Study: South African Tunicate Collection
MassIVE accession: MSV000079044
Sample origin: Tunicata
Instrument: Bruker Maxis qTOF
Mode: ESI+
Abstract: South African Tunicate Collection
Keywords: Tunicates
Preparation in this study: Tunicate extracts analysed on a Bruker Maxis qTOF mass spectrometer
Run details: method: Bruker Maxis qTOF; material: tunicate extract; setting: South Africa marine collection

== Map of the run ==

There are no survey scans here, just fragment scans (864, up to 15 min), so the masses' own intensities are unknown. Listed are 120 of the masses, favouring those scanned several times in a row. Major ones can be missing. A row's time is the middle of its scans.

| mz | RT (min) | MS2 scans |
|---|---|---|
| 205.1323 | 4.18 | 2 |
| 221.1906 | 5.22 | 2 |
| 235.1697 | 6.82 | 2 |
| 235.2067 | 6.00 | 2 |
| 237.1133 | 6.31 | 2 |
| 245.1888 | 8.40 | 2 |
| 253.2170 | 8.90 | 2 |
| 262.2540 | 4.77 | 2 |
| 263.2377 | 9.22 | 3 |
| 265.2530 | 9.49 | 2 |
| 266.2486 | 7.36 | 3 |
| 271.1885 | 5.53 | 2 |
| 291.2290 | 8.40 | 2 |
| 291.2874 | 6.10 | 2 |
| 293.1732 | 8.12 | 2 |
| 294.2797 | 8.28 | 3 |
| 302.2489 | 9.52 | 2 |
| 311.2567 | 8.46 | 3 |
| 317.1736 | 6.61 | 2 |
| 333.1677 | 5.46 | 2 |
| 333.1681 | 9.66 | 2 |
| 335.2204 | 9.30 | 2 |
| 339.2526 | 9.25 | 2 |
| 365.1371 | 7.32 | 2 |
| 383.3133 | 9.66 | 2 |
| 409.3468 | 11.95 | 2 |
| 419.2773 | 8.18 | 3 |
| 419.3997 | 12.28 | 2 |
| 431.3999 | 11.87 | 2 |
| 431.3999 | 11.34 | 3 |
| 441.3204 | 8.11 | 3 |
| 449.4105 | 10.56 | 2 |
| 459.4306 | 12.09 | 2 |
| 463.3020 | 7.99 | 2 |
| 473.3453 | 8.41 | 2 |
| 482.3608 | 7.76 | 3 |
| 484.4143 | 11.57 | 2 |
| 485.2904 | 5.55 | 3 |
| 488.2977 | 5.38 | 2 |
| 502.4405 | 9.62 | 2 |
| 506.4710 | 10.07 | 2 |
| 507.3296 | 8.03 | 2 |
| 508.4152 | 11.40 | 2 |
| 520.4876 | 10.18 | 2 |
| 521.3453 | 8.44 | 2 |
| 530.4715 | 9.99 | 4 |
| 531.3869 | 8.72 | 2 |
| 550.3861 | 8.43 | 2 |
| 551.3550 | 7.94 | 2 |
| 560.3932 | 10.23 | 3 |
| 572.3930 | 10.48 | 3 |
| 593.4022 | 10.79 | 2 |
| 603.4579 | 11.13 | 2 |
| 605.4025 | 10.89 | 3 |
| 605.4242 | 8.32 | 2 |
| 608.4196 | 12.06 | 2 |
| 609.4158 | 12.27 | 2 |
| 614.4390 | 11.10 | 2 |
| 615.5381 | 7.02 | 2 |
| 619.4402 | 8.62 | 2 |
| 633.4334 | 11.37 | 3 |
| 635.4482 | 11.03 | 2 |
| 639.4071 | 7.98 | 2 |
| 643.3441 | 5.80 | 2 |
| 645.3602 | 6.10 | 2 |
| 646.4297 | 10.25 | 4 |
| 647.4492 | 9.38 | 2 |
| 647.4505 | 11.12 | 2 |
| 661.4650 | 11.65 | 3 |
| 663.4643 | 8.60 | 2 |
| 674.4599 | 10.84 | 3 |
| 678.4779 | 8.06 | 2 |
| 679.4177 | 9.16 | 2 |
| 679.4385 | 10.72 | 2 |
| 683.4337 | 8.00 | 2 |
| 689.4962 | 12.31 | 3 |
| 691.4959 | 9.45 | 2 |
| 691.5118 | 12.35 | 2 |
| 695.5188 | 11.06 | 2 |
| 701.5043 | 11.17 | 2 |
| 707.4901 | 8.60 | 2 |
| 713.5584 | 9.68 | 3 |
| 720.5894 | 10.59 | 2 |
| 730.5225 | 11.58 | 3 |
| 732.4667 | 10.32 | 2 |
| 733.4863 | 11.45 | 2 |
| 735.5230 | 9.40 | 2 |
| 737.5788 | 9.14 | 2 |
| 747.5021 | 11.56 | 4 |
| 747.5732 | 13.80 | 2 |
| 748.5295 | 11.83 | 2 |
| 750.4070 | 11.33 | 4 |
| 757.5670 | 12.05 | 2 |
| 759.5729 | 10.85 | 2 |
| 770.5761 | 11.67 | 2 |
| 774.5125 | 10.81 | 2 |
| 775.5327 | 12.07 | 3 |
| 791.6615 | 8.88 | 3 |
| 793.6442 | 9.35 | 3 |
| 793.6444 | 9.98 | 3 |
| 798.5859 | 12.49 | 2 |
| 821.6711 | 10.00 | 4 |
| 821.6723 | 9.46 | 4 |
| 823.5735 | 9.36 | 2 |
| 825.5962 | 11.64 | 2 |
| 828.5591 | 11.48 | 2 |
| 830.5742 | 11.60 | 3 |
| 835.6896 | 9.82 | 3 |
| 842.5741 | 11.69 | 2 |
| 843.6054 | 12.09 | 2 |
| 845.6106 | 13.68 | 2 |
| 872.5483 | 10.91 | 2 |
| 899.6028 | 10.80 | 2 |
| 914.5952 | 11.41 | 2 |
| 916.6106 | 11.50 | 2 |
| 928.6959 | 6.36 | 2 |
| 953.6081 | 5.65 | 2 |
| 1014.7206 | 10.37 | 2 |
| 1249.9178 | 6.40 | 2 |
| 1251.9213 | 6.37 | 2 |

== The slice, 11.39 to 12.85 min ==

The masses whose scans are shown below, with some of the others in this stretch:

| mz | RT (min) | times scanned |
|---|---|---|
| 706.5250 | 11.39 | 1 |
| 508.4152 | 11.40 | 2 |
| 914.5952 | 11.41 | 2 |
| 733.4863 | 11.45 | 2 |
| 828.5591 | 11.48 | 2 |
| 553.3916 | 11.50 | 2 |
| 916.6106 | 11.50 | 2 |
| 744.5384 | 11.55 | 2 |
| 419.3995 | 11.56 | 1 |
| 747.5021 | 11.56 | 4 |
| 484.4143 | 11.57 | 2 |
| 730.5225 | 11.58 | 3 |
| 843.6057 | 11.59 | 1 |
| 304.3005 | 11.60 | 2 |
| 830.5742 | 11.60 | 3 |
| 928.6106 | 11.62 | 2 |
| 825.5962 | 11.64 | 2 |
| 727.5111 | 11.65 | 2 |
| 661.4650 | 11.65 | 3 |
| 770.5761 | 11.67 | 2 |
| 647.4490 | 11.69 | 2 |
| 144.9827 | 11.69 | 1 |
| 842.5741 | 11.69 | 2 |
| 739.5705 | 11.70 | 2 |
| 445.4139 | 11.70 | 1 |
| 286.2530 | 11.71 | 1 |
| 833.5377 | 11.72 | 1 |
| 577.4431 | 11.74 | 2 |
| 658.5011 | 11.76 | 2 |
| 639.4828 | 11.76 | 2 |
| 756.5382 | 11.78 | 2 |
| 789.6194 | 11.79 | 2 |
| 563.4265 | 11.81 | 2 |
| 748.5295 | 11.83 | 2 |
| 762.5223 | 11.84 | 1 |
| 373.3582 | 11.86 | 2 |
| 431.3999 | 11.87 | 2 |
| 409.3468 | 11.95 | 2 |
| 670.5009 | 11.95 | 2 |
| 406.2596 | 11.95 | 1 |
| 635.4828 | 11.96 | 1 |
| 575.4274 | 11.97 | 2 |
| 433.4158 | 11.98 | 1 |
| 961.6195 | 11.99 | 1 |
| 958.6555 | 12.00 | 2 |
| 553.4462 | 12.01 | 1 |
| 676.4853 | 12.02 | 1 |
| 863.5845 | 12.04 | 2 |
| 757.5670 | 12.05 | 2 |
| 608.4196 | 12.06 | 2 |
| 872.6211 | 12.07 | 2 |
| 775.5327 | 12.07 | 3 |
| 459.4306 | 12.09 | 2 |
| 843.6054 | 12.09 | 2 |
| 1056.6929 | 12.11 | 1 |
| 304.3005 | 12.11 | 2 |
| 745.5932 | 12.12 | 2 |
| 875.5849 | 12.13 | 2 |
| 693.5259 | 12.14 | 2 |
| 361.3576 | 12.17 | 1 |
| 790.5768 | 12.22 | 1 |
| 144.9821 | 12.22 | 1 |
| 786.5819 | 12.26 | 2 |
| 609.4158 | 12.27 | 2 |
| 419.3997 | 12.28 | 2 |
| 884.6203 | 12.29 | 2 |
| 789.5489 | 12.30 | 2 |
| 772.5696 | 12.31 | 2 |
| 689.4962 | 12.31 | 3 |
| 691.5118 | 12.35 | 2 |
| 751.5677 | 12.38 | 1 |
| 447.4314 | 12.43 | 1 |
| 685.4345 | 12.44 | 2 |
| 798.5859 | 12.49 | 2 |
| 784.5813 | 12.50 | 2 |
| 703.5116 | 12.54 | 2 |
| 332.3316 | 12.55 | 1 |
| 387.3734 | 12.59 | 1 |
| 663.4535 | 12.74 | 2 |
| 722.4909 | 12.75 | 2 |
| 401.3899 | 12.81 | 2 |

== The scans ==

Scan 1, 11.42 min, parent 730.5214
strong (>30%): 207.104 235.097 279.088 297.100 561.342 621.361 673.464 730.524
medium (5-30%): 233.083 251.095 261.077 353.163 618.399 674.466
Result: Tentative formulas, best first: C43H72NO8+, score 0.10.

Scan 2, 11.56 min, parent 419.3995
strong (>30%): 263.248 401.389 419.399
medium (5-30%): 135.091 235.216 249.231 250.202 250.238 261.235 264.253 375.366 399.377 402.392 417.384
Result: Tentative composition C27H51N2O+.
Peak formulas, by exact mass: 135.091 C8H11N2+; 235.216 C15H27N2+; 249.231 C16H29N2+; 261.235 C17H29N2+; 263.248 C17H31N2+; 401.389 C27H49N2+ (loss of H2O); 419.399 C27H51N2O+ precursor

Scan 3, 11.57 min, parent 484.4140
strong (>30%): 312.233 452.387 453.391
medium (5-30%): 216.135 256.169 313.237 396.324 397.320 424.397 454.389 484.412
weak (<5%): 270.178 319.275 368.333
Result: Ion C32H54NO2+, likely [M+H]+ of C32H53NO2; structure open.
Peak formulas, by exact mass: 256.169 C17H22NO+; 312.233 C21H30NO+; 368.333 C26H42N+; 396.324 C27H42NO+ (loss of C5H12O); 424.397 C30H50N+ (loss of C2H4O2); 452.387 C31H50NO+ (loss of CH4O); 484.412 C32H54NO2+ precursor

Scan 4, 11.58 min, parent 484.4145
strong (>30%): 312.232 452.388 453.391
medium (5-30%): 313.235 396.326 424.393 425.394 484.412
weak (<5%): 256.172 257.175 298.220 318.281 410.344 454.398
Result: Tentative composition C32H54NO2+.
Peak formulas, by exact mass: 256.172 C17H22NO+; 312.232 C21H30NO+; 318.281 C21H36NO+; 396.326 C27H42NO+ (loss of C5H12O); 410.344 C28H44NO+ (loss of C4H10O); 424.393 C30H50N+ (loss of C2H4O2); 452.388 C31H50NO+ (loss of CH4O); 484.412 C32H54NO2+ precursor

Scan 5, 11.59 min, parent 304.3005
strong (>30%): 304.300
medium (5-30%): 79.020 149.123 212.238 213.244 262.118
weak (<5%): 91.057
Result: Ion formula C21H38N+; adduct and structure open. This scan alone may not settle the call.

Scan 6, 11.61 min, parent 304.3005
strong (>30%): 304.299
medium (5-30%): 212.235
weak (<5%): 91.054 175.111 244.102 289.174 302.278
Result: Ion formula C21H38N+; adduct and structure open. This scan alone may not settle the call.

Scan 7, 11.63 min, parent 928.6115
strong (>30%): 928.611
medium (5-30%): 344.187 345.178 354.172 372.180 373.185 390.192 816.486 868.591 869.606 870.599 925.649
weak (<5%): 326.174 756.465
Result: Precursor loses C2H4O2 to 868.591.

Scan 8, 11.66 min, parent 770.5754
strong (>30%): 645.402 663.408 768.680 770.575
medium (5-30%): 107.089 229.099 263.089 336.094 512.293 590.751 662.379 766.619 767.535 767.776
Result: Tentative composition C43H81NO8P+. This scan alone may not settle the call.

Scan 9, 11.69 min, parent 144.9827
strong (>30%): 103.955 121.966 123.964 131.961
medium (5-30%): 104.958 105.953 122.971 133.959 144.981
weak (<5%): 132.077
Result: Likely inorganic or metal-containing ion.

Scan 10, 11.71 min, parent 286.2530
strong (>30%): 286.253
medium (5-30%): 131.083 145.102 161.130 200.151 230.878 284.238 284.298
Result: Ion formula C20H32N+; adduct and structure open.

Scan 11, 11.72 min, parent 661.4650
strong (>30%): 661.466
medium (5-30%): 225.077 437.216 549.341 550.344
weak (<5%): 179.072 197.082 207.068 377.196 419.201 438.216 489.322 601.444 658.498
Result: Tentative composition C37H66NaO8+.
Peak formulas, by exact mass: 179.072 C10H11O3+; 197.082 C10H13O4+; 225.077 C11H13O5+; 377.196 C19H30NaO6+; 437.216 C21H34NaO8+; 489.322 C27H46NaO6+; 549.341 C29H50NaO8+; 601.444 C35H62NaO6+ (loss of C2H4O2); 661.466 C37H66NaO8+ precursor

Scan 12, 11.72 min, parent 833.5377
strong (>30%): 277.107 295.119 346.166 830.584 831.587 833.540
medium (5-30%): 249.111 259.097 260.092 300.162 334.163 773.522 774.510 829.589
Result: Precursor loses C2H4O2 to 773.522.

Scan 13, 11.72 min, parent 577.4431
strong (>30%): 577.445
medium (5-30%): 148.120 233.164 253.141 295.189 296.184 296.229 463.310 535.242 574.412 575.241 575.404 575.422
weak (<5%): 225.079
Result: Tentative composition C35H61O6+. This scan alone may not settle the call.

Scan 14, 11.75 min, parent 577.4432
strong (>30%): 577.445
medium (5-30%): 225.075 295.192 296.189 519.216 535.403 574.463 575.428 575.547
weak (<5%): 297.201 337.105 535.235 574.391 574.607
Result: Tentative composition C35H61O6+. This scan alone may not settle the call.

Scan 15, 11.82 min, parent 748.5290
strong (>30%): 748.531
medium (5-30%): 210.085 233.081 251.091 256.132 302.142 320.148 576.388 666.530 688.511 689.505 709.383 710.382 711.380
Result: Precursor loses C2H4O2 to 688.511.

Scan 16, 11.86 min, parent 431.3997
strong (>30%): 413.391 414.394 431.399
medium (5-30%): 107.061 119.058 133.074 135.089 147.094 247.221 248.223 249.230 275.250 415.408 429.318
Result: Precursor loses H2O to 413.391.

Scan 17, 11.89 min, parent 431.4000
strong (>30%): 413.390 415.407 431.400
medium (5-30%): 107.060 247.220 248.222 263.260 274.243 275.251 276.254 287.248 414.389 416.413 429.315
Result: Precursor loses H2O to 413.390. Tentative formulas, best first: C28H51N2O+, score 0.89. If right, neutral C28H50N2O, [M+H]+. If C28H51N2O+: peaks explained: 413.390 C28H49N2+, 287.248 C19H31N2+, 107.060 C6H7N2+.

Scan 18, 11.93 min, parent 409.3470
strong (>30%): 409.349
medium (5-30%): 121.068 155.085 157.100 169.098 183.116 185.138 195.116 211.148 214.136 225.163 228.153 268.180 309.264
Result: Tentative composition C29H45O+.
Peak formulas, by exact mass: 155.085 C12H11+; 157.100 C12H13+; 183.116 C14H15+; 195.116 C15H15+; 211.148 C16H19+; 225.163 C17H21+; 409.349 C29H45O+ precursor
Candidates for C29H44O [M+H]+, with the chance of each: COC1CCC2(C)C(=CC=C3C2=CCC2(C)C3CCC2C(C)C=CC(C)C(C)C)C1 0.13; CCC(C=CC(C)C1CCC2C3=CC=C4CCCCC4(C)C3=CCC21C)C(C)CO 0.07; Conicasterol B, C=C1C(O)CCC2(C)C3=CCC4(C)C(=CCC4C(C)CCC(C)C(C)C)C3=CCC12 0.06; CC(C)C(C=CC(C)C1CCC2C3=CC=C4CCCCC4(C)C3=CCC21C)CCO 0.04; CCC(C=CC(C)C1CCC2C3=CC=C4CC(O)CCC4(C)C3=CCC21C)C(C)C 0.04; none of these 0.66

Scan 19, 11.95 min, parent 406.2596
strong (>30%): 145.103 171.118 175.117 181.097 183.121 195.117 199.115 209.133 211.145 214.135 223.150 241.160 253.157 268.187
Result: Tentative composition C23H36NO5+.
Peak formulas, by exact mass: 145.103 C11H13+; 171.118 C13H15+; 195.117 C15H15+; 209.133 C16H17+; 223.150 C17H19+; 241.160 C17H21O+

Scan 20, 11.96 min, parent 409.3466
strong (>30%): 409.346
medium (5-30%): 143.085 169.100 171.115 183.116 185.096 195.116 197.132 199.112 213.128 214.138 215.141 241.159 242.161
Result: Tentative composition C29H45O+.

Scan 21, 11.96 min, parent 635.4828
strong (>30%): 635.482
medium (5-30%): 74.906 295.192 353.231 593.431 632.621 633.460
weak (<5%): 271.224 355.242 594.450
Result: Tentative composition C36H68NaO7+. This scan alone may not settle the call.

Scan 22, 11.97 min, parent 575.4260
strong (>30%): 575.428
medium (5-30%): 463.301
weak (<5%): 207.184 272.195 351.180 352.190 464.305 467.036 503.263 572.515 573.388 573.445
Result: Tentative composition C33H60NaO6+. This scan alone may not settle the call.

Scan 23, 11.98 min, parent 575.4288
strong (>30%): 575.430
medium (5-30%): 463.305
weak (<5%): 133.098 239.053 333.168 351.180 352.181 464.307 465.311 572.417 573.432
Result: Ion C33H60NaO6+, likely [M+Na]+ of C33H60O6; structure open. This scan alone may not settle the call.
Peak formulas, by exact mass: 239.053 C9H12NaO6+; 333.168 C17H26NaO5+; 351.180 C17H28NaO6+; 463.305 C25H44NaO6+; 575.430 C33H60NaO6+ precursor
Candidates for C33H60O6 [M+Na]+, with the chance of each: tris(2-ethylhexyl) cyclohexane-1,2,4-tricarboxylate, CCCCC(CC)COC(=O)C1CCC(C(=O)OCC(CC)CCCC)C(C(=O)OCC(CC)CCCC)C1 0.22; tris(2-ethylhexyl) cyclohexane-1,3,5-tricarboxylate, CCCCC(CC)COC(=O)C1CC(C(=O)OCC(CC)CCCC)CC(C(=O)OCC(CC)CCCC)C1 0.07; tris(2-ethylhexyl) cyclohexane-1,2,3-tricarboxylate, CCCCC(CC)COC(=O)C1CCCC(C(=O)OCC(CC)CCCC)C1C(=O)OCC(CC)CCCC 0.03; none of these 0.68

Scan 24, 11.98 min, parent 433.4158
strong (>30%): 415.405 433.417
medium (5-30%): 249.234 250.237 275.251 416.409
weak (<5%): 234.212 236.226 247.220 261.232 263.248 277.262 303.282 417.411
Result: Tentative composition C28H53N2O+.
Peak formulas, by exact mass: 249.234 C16H29N2+; 261.232 C17H29N2+; 263.248 C17H31N2+; 275.251 C18H31N2+; 303.282 C20H35N2+; 415.405 C28H51N2+ (loss of H2O); 433.417 C28H53N2O+ precursor

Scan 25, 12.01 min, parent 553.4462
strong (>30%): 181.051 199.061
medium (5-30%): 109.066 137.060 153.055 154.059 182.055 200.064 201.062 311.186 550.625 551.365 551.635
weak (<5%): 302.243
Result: Comes out with scan 23, and together they fit one molecule, C33H60O6, as [M+Na]+ there and [M+H]+ here. So this ion is probably C33H61O6+.
Peak formulas, by exact mass: 109.066 C7H9O+; 137.060 C8H9O2+; 153.055 C8H9O3+; 181.051 C9H9O4+; 199.061 C9H11O5+; 311.186 C17H27O5+
Candidates for C33H60O6 [M+H]+, with the chance of each: tris(2-ethylhexyl) cyclohexane-1,2,4-tricarboxylate, CCCCC(CC)COC(=O)C1CCC(C(=O)OCC(CC)CCCC)C(C(=O)OCC(CC)CCCC)C1 0.18; tris(2-ethylhexyl) cyclohexane-1,2,3-tricarboxylate, CCCCC(CC)COC(=O)C1CCCC(C(=O)OCC(CC)CCCC)C1C(=O)OCC(CC)CCCC 0.13; trioctyl cyclohexane-1,3,5-tricarboxylate, CCCCCCCCOC(=O)C1CC(C(=O)OCCCCCCCC)CC(C(=O)OCCCCCCCC)C1 0.06; tris(2-ethylhexyl) cyclohexane-1,3,5-tricarboxylate, CCCCC(CC)COC(=O)C1CC(C(=O)OCC(CC)CCCC)CC(C(=O)OCC(CC)CCCC)C1 0.04; tris(6-methylheptyl) cyclohexane-1,3,5-tricarboxylate, CC(C)CCCCCOC(=O)C1CC(C(=O)OCCCCCC(C)C)CC(C(=O)OCCCCCC(C)C)C1 0.03; none of these 0.56

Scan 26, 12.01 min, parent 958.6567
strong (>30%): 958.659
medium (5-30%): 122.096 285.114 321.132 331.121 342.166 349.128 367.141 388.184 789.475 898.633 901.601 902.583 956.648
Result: Precursor loses C2H4O2 to 898.633. Fragments with one fitting formula: 122.096 C8H12N+.

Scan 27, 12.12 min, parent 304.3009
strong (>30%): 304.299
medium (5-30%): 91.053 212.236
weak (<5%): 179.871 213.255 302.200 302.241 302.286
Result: Ion formula C21H38N+; adduct and structure open. This scan alone may not settle the call.

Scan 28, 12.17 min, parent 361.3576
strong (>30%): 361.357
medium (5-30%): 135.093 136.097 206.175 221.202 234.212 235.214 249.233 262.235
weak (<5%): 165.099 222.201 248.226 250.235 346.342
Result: Ion C24H45N2+, likely [M+H]+ of C24H44N2; structure open.

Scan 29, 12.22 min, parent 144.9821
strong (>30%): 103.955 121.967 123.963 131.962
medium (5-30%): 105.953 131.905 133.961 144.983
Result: Likely inorganic or metal-containing ion.

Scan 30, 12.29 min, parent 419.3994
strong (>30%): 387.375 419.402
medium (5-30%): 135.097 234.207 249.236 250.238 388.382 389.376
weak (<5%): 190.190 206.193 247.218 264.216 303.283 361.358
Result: Precursor loses CH4O to 387.375.

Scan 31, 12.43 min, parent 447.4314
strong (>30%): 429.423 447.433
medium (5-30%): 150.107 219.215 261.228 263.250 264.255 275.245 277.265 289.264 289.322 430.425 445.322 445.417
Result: Precursor loses H2O to 429.423. Tentative formulas, best first: C29H55N2O+, score 0.89. If right, neutral C29H54N2O, [M+H]+. If C29H55N2O+: peaks explained: 429.423 C29H53N2+, 289.264 C19H33N2+, 277.265 C18H33N2+, 263.250 C17H31N2+.

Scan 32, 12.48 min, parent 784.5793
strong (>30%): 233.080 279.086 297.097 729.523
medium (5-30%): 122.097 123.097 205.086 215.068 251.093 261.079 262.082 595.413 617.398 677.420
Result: Tentative composition C44H83NO8P+. This scan alone may not settle the call.

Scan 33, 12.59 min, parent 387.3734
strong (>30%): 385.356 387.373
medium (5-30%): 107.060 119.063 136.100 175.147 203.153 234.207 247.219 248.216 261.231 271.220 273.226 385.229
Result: Fragments with one fitting formula: 107.060 C6H7N2+. Tentative formulas, best first: C26H47N2+, score 0.46.

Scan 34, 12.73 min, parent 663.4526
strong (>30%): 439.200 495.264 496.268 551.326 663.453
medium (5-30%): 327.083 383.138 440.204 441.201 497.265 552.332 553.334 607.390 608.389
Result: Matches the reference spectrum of Tris(2,4-di-tert-butylphenyl)phosphate. Formula C42H63O4P, ion [M+H]+, structure CC(C)(C)c1ccc(OP(=O)(Oc2ccc(C(C)(C)C)cc2C(C)(C)C)Oc2ccc(C(C)(C)C)cc2C(C)(C)C)c(C(C)(C)C)c1. Compound class: Organic acids and derivatives > Organic phosphoric acids and derivatives.
Peak formulas, by exact mass: 383.138 C22H24O4P+; 495.264 C30H40O4P+; 551.326 C34H48O4P+; 607.390 C38H56O4P+ (loss of C4H8); 663.453 C42H64O4P+ precursor

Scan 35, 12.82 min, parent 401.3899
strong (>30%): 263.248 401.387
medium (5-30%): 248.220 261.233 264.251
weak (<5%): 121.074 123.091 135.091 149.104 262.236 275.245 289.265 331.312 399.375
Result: Tentative formulas, best first: C27H49N2+, score 0.52. If right, neutral C27H48N2, [M+H]+. If C27H49N2+: fragment formulas: 331.312 C22H39N2+, 263.248 C17H31N2+, 261.233 C17H29N2+, 135.091 C8H11N2+, 123.091 C7H11N2+.

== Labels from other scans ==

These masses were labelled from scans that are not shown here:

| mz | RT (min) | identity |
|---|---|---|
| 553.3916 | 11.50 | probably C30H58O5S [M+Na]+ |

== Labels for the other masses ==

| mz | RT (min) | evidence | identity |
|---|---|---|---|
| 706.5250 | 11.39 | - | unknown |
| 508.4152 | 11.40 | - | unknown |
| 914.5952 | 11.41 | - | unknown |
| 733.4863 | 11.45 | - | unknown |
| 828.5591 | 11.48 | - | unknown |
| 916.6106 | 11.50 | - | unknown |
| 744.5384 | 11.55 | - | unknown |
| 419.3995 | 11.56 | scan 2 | tentatively C27H51N2O+ |
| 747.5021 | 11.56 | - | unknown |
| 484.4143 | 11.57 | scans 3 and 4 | probably C32H53NO2 [M+H]+ |
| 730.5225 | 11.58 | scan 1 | unknown |
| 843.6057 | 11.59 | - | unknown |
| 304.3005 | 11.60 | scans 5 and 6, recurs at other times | probably C21H38N+ (perhaps background, or a peak's tail) |
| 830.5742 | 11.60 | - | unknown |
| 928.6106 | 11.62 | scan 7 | unknown |
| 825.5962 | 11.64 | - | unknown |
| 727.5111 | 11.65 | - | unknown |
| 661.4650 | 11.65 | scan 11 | tentatively C37H66NaO8+ |
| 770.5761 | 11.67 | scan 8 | tentatively C43H81NO8P+ |
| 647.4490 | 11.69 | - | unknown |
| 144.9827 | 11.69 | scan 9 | probably an inorganic or metal-containing ion |
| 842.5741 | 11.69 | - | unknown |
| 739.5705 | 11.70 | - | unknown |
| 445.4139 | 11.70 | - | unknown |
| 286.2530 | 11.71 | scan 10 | probably C20H32N+ |
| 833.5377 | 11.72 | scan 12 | unknown |
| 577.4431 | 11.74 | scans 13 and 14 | tentatively C35H61O6+ |
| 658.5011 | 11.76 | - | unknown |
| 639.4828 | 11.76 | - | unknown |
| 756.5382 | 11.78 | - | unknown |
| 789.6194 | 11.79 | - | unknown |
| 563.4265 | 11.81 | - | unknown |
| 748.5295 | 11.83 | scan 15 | unknown |
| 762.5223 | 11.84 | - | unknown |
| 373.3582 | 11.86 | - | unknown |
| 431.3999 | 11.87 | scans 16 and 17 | unknown |
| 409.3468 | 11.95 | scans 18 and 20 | tentatively C29H45O+ |
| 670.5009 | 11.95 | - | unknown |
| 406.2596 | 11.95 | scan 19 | tentatively C23H36NO5+ |
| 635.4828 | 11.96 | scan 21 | tentatively C36H68NaO7+ |
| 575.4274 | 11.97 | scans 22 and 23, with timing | probably [M+Na]+ of the molecule that gives 553.4462 (C33H60O6) |
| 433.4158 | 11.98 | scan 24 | tentatively C28H53N2O+ |
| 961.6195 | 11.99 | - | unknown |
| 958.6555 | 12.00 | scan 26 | unknown |
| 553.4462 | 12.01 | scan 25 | probably C33H60O6 [M+H]+ |
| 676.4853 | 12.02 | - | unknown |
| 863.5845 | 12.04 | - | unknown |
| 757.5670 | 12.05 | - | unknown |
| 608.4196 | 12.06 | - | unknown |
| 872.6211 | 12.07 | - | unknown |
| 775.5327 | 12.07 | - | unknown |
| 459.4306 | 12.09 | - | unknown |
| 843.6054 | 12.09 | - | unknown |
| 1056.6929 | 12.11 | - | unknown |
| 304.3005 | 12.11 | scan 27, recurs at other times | probably C21H38N+ (perhaps background, or a peak's tail) |
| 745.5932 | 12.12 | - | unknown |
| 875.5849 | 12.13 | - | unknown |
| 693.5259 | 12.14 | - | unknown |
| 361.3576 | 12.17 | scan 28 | probably C24H44N2 [M+H]+ |
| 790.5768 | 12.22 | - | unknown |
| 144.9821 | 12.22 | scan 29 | probably an inorganic or metal-containing ion |
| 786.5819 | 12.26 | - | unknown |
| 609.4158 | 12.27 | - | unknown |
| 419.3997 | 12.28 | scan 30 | unknown |
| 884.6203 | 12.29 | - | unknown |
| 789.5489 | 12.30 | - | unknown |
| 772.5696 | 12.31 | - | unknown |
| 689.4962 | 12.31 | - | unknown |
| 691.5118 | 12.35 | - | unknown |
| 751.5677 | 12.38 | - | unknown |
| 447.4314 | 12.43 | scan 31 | unknown |
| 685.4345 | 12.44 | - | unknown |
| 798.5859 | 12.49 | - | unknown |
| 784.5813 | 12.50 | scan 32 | tentatively C44H83NO8P+ |
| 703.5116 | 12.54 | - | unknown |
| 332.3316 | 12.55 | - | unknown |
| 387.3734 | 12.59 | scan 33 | unknown |
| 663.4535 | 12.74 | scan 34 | putatively Tris(2,4-di-tert-butylphenyl)phosphate, C42H63O4P [M+H]+, usually a lab contaminant |
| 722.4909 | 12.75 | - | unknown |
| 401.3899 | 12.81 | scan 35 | unknown |

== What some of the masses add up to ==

- At 12.01 min, 2 masses probably come from one molecule, C33H60O6: 553.4462 [M+H]+ and 575.4274 [M+Na]+.